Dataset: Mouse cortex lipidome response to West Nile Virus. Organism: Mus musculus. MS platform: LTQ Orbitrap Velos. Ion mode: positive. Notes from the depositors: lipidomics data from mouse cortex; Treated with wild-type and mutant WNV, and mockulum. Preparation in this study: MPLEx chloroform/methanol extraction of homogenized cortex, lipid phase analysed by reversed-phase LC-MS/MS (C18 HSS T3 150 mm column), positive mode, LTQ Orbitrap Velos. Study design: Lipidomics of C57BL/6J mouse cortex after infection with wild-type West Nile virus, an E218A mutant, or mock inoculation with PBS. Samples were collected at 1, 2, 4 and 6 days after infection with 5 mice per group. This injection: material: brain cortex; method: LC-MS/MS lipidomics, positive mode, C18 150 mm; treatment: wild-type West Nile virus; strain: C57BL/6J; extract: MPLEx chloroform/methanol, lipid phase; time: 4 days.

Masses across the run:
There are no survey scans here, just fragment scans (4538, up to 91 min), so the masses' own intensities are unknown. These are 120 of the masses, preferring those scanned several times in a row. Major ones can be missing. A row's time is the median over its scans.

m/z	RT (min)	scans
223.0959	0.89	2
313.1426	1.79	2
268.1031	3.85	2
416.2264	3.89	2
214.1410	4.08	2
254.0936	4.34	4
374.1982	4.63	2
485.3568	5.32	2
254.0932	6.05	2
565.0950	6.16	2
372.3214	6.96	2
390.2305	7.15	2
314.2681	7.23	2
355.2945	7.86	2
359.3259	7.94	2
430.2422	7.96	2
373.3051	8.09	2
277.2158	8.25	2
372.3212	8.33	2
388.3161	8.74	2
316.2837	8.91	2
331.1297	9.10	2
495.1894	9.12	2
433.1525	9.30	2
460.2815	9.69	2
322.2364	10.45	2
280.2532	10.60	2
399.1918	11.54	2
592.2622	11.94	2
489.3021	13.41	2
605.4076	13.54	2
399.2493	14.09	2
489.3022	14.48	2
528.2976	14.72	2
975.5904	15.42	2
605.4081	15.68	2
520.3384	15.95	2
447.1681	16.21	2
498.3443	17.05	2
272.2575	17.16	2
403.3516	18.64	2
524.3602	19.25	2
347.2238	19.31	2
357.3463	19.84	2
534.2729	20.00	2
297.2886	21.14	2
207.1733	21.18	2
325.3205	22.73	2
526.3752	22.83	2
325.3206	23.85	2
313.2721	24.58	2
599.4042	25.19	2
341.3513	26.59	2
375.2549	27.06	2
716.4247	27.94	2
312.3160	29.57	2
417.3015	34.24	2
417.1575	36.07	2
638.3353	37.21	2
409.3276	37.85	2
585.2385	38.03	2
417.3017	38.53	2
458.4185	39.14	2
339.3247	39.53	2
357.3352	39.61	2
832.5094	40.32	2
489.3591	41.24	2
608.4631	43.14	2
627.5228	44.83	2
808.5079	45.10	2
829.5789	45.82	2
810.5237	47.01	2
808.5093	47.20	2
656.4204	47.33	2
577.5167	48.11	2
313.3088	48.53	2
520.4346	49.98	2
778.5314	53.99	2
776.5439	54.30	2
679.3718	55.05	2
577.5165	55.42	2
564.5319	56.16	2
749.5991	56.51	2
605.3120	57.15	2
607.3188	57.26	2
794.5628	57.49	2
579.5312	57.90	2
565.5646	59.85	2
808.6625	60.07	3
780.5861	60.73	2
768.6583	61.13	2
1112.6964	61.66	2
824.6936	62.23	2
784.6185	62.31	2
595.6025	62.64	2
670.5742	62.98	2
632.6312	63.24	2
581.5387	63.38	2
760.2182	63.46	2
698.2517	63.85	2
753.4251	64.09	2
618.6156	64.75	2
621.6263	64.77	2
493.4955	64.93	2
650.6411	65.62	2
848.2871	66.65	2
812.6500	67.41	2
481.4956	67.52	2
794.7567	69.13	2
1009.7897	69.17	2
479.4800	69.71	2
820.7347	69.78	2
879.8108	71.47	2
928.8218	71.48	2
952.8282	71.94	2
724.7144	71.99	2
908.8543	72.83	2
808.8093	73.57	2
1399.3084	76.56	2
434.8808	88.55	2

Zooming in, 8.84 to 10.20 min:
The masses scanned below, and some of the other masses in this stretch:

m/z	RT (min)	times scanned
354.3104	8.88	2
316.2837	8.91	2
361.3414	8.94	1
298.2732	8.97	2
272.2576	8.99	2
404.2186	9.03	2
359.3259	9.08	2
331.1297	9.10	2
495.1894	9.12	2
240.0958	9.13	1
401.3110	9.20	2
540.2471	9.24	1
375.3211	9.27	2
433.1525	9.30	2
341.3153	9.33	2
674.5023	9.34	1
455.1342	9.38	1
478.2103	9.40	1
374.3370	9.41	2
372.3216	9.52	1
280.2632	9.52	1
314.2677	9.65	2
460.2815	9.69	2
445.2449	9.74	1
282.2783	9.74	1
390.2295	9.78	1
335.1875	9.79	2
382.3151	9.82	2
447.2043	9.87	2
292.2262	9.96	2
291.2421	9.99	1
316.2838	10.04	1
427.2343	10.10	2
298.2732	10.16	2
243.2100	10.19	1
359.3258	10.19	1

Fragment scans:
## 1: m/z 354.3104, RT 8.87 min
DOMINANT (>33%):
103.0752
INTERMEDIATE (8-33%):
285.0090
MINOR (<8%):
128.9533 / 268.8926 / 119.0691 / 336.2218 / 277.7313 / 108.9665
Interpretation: Likely siloxane background ion. This scan alone may not settle the call.

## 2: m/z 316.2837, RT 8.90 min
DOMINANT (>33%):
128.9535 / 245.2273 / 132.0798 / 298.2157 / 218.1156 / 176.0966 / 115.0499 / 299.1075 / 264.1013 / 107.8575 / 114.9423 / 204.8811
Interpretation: The ion is C18H38NO3+.

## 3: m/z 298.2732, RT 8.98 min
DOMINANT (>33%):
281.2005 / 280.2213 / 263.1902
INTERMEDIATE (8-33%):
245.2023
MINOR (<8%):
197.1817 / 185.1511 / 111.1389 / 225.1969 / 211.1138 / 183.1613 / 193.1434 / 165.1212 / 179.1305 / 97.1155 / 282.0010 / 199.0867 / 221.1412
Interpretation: Best ion formula, uncertain: C18H36NO2+. This scan alone may not settle the call. Much of the strong signal is not assigned to this ion.

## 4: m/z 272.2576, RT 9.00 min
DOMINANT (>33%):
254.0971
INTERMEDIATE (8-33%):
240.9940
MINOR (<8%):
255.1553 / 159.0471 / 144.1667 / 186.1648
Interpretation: The ion is C16H34NO2+. Much of the strong signal is not assigned to this ion.

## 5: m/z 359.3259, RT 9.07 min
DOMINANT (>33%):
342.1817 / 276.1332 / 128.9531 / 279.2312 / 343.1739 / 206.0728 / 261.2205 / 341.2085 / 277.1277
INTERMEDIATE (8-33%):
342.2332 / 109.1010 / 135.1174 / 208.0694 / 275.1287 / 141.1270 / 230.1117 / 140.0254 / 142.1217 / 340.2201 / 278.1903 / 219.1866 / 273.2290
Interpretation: Fragments with one fitting formula: 109.1010 C8H13+. Formula: undetermined. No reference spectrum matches.

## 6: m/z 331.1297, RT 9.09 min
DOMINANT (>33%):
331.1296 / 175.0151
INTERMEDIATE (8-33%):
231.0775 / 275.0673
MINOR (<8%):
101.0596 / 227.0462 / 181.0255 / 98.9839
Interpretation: Best ion formula, uncertain: C15H24O6P+.
Fragment ions: 101.0596 = C5H9O2+ | 175.0151 = C6H8O4P+ | 227.0462 = C10H12O4P+ | 231.0775 = C10H16O4P+ | 275.0673 = C11H16O6P+ loss of C4H8 | 331.1296 = C15H24O6P+ (precursor)
Possible structures for C15H23O6P [M+H]+ (probability): CCCCOP(=O)(OCC1(CO)COC1)Oc1ccccc1 (in silico) (0.15) | not listed (0.85)

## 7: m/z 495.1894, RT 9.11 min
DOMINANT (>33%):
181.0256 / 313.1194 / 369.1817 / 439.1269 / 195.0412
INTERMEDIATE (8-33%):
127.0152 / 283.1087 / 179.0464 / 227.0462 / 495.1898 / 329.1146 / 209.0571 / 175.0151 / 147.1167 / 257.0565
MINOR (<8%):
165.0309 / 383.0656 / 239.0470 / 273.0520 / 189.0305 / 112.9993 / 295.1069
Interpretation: Neutral losses: C4H8 to 439.1269. Ranked ion formulas (unconfirmed): C21H37O9P2+, score 0.78. The first would be C21H36O9P2 as [M+H]+. Under C21H37O9P2+: peaks explained: 439.1269 C17H29O9P2+, 383.0656 C13H21O9P2+, 369.1817 C19H30O5P+, 329.1146 C15H22O6P+, 313.1194 C15H22O5P+, 283.1087 C14H20O4P+, 257.0565 C11H14O5P+, 239.0470 C11H12O4P+, 227.0462 C10H12O4P+, 209.0571 C7H14O5P+, 195.0412 C6H12O5P+, 181.0256 C5H10O5P+, 179.0464 C6H12O4P+, 175.0151 C6H8O4P+, 165.0309 C5H10O4P+, 147.1167 C11H15+, 127.0152 C2H8O4P+. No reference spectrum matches.

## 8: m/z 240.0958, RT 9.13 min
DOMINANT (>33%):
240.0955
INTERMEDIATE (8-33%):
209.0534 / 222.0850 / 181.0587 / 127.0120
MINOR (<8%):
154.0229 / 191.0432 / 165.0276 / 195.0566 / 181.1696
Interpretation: Neutral losses: H2O to 222.0850, CH5N to 209.0534. Formula: undetermined. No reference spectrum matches.

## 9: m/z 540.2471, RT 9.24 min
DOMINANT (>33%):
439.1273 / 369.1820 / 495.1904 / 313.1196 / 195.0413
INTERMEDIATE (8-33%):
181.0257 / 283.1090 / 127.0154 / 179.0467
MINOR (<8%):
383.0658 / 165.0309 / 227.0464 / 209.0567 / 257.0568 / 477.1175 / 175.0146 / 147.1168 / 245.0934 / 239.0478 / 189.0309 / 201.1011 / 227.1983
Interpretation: Neutral losses: C2H7N to 495.1904. Ranked ion formulas (unconfirmed): C23H44NO9P2+, score 0.20. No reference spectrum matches.

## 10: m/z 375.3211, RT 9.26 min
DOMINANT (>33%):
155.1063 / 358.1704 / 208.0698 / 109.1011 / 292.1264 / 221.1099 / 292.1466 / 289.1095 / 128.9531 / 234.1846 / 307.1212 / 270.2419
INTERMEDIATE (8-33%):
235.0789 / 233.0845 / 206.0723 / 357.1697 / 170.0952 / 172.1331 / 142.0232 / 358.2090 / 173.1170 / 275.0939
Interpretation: Fragments with one fitting formula: 173.1170 C9H17O3+, 172.1331 C9H18NO2+, 155.1063 C9H15O2+, 109.1011 C8H13+. Formula: undetermined. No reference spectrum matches.

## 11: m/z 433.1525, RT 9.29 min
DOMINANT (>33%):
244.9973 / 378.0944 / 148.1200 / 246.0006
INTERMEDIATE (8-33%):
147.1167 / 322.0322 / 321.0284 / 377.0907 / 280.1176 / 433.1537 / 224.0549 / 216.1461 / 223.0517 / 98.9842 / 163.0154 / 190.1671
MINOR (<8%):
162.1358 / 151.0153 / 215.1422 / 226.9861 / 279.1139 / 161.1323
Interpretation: Neutral losses: C4H8 to 377.0907. Fragments with one fitting formula: 147.1167 C11H15+. Formula: undetermined. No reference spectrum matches.

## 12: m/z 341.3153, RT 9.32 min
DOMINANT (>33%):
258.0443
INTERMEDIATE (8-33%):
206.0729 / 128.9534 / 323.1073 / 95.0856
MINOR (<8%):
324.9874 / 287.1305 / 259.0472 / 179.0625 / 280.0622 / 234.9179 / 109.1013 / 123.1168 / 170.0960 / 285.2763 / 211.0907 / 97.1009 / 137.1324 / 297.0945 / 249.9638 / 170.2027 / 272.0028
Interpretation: Best ion formula, uncertain: C20H41N2O2+. This ion alone may not settle the call.

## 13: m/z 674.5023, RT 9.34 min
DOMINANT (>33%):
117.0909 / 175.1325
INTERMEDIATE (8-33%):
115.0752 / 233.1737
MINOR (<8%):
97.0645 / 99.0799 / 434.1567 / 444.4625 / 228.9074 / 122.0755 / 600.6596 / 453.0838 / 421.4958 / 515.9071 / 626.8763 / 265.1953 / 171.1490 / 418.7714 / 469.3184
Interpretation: [M+NH4]+ of C33H68O12; best candidate, uncertain: PPG (11), CC(O)COC(C)COC(C)COC(C)COC(C)COC(C)COC(C)COC(C)COC(C)COC(C)COC(C)CO. Likely class: Organooxygen compounds.
Fragment ions: 97.0645 = C6H9O+ | 115.0752 = C6H11O2+ | 117.0909 = C6H13O2+ | 175.1325 = C9H19O3+ | 233.1737 = C12H25O4+
Possible structures for C33H68O12 [M+NH4]+ (probability): PPG (11), CC(O)COC(C)COC(C)COC(C)COC(C)COC(C)COC(C)COC(C)COC(C)COC(C)COC(C)CO (0.70) | not listed (0.30)

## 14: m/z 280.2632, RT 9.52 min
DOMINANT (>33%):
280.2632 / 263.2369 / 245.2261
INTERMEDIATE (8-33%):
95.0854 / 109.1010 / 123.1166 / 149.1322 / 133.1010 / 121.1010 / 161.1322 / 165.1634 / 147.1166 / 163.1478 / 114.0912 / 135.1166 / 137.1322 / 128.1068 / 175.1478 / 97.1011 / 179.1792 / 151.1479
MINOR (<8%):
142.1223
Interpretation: Likely formula C18H33NO ([M+H]+, ion C18H34NO+). Likely class: Fatty Acyls.
Fragment ions: 95.0854 = C7H11+ | 97.1011 = C7H13+ | 109.1010 = C8H13+ | 114.0912 = C6H12NO+ | 121.1010 = C9H13+ | 123.1166 = C9H15+ | 128.1068 = C7H14NO+ | 133.1010 = C10H13+ | 135.1166 = C10H15+ | 137.1322 = C10H17+ | 142.1223 = C8H16NO+ | 147.1166 = C11H15+ | 149.1322 = C11H17+ | 151.1479 = C11H19+ | 163.1478 = C12H19+ | 165.1634 = C12H21+ | 179.1792 = C13H23+ | 245.2261 = C18H29+ loss of H2O + NH3 | 263.2369 = C18H31O+ loss of NH3 | 280.2632 = C18H34NO+ (precursor)

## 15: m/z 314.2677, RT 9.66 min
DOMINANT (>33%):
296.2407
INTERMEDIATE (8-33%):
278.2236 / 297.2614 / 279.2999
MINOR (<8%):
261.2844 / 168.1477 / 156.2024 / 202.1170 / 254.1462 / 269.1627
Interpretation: Best ion formula, uncertain: C18H36NO3+. Much of the strong signal is not assigned to this ion.

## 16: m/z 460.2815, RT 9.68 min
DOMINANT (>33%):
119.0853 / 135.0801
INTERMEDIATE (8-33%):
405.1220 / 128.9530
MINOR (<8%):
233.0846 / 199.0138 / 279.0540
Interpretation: Fragments with one fitting formula: 135.0801 C9H11O+, 119.0853 C9H11+. Formula: undetermined. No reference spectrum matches.

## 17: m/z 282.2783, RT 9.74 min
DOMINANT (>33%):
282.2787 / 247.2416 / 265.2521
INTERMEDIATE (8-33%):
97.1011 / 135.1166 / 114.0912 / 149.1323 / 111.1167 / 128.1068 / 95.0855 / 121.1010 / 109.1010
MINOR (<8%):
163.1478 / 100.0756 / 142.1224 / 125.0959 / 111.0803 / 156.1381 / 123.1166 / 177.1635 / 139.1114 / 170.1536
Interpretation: Tentatively the lipid FA 18:1 amide (C18H35NO, [M+H]+).
Fragment ions: 95.0855 = C7H11+ | 97.1011 = C7H13+ | 100.0756 = C5H10NO+ | 109.1010 = C8H13+ | 111.0803 = C7H11O+ | 111.1167 = C8H15+ | 114.0912 = C6H12NO+ | 121.1010 = C9H13+ | 123.1166 = C9H15+ | 125.0959 = C8H13O+ | 128.1068 = C7H14NO+ | 135.1166 = C10H15+ | 139.1114 = C9H15O+ | 142.1224 = C8H16NO+ | 149.1323 = C11H17+ | 156.1381 = C9H18NO+ | 170.1536 = C10H20NO+ | 247.2416 = C18H31+ loss of H2O + NH3 | 265.2521 = C18H33O+ loss of NH3 | 282.2787 = C18H36NO+ (precursor)

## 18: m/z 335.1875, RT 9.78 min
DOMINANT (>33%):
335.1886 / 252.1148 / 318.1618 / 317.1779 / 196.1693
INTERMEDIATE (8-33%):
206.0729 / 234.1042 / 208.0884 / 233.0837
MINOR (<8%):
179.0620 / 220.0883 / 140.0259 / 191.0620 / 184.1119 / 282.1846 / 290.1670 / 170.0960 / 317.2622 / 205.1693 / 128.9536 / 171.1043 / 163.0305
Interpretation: Likely formula C19H27ClN2O ([M+H]+, ion C19H28ClN2O+).
Fragment ions: 140.0259 = C7H7ClN+ | 179.0620 = C11H12Cl+ | 184.1119 = C13H14N+ | 191.0620 = C12H12Cl+ | 196.1693 = C12H22NO+ | 206.0729 = C12H13ClN+ | 208.0884 = C12H15ClN+ | 220.0883 = C13H15ClN+ | 233.0837 = C13H14ClN2+ | 234.1042 = C14H17ClN+ | 252.1148 = C14H19ClNO+ loss of C5H9N | 317.1779 = C19H26ClN2+ loss of H2O | 318.1618 = C19H25ClNO+ loss of NH3 | 335.1886 = C19H28ClN2O+ (precursor)

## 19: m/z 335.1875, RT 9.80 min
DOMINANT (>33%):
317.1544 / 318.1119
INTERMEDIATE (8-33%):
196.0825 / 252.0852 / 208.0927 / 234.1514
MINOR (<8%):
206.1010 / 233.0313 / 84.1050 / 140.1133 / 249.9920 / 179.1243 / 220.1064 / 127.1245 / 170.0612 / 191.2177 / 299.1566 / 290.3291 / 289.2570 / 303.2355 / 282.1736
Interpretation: The ion is C19H28ClN2O+. This scan alone may not settle the call. Much of the strong signal is not assigned to this ion.

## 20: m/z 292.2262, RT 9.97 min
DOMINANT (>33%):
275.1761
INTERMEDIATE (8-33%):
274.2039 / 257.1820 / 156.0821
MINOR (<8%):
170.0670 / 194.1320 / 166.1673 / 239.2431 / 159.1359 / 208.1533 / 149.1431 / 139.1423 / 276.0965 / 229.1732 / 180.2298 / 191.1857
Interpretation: The ion is C18H30NO2+. This scan alone may not settle the call. Much of the strong signal is not assigned to this ion.

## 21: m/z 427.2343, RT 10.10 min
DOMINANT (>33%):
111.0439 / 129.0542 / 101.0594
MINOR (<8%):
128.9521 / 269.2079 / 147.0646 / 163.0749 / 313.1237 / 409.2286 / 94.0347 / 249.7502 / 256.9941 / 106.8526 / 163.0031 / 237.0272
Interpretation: Fragments with one fitting formula: 111.0439 C6H7O2+, 101.0594 C5H9O2+. Formula: undetermined. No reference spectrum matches.

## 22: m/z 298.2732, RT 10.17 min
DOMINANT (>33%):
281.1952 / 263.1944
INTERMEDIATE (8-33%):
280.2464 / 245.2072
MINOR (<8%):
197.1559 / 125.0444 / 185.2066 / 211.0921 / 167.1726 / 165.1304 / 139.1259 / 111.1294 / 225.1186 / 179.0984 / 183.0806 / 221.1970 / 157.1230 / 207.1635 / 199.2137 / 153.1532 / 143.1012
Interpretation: The ion is C18H36NO2+. This scan alone may not settle the call. Much of the strong signal is not assigned to this ion.

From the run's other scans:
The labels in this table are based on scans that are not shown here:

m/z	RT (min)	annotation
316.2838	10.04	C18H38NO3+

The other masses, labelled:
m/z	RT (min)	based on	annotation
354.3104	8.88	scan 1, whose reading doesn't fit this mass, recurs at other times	unknown (perhaps background, or a peak's tail)
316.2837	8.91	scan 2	probably C18H38NO3+
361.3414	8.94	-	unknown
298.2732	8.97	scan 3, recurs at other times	tentatively C18H36NO2+ (the spectrum may be mixed) (perhaps background, or a peak's tail)
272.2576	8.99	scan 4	probably C16H34NO2+ (the spectrum may be mixed)
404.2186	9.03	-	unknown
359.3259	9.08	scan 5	unknown
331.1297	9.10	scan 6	tentatively C15H24O6P+
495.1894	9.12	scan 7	unknown
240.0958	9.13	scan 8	unknown
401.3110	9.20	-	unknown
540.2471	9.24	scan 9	unknown
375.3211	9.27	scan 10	unknown
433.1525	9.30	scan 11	unknown
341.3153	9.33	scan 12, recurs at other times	tentatively C20H41N2O2+ (perhaps background, or a peak's tail)
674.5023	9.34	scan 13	tentatively PPG (11), C33H68O12 [M+NH4]+, usually a lab contaminant
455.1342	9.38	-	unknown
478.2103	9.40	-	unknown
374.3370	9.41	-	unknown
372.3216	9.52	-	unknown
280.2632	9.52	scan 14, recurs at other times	probably C18H33NO [M+H]+ (perhaps background, or a peak's tail)
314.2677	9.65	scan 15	tentatively C18H36NO3+ (the spectrum may be mixed)
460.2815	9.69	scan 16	unknown
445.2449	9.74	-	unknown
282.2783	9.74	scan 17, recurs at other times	tentatively FA 18:1 amide, C18H35NO [M+H]+, usually a lab contaminant (perhaps background, or a peak's tail)
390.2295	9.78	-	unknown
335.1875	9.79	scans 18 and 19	probably C19H27ClN2O [M+H]+
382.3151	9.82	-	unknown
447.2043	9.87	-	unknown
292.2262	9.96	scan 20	probably C18H30NO2+ (the spectrum may be mixed)
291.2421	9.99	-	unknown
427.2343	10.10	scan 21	unknown
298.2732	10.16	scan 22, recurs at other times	probably C18H36NO2+ (the spectrum may be mixed) (perhaps background, or a peak's tail)
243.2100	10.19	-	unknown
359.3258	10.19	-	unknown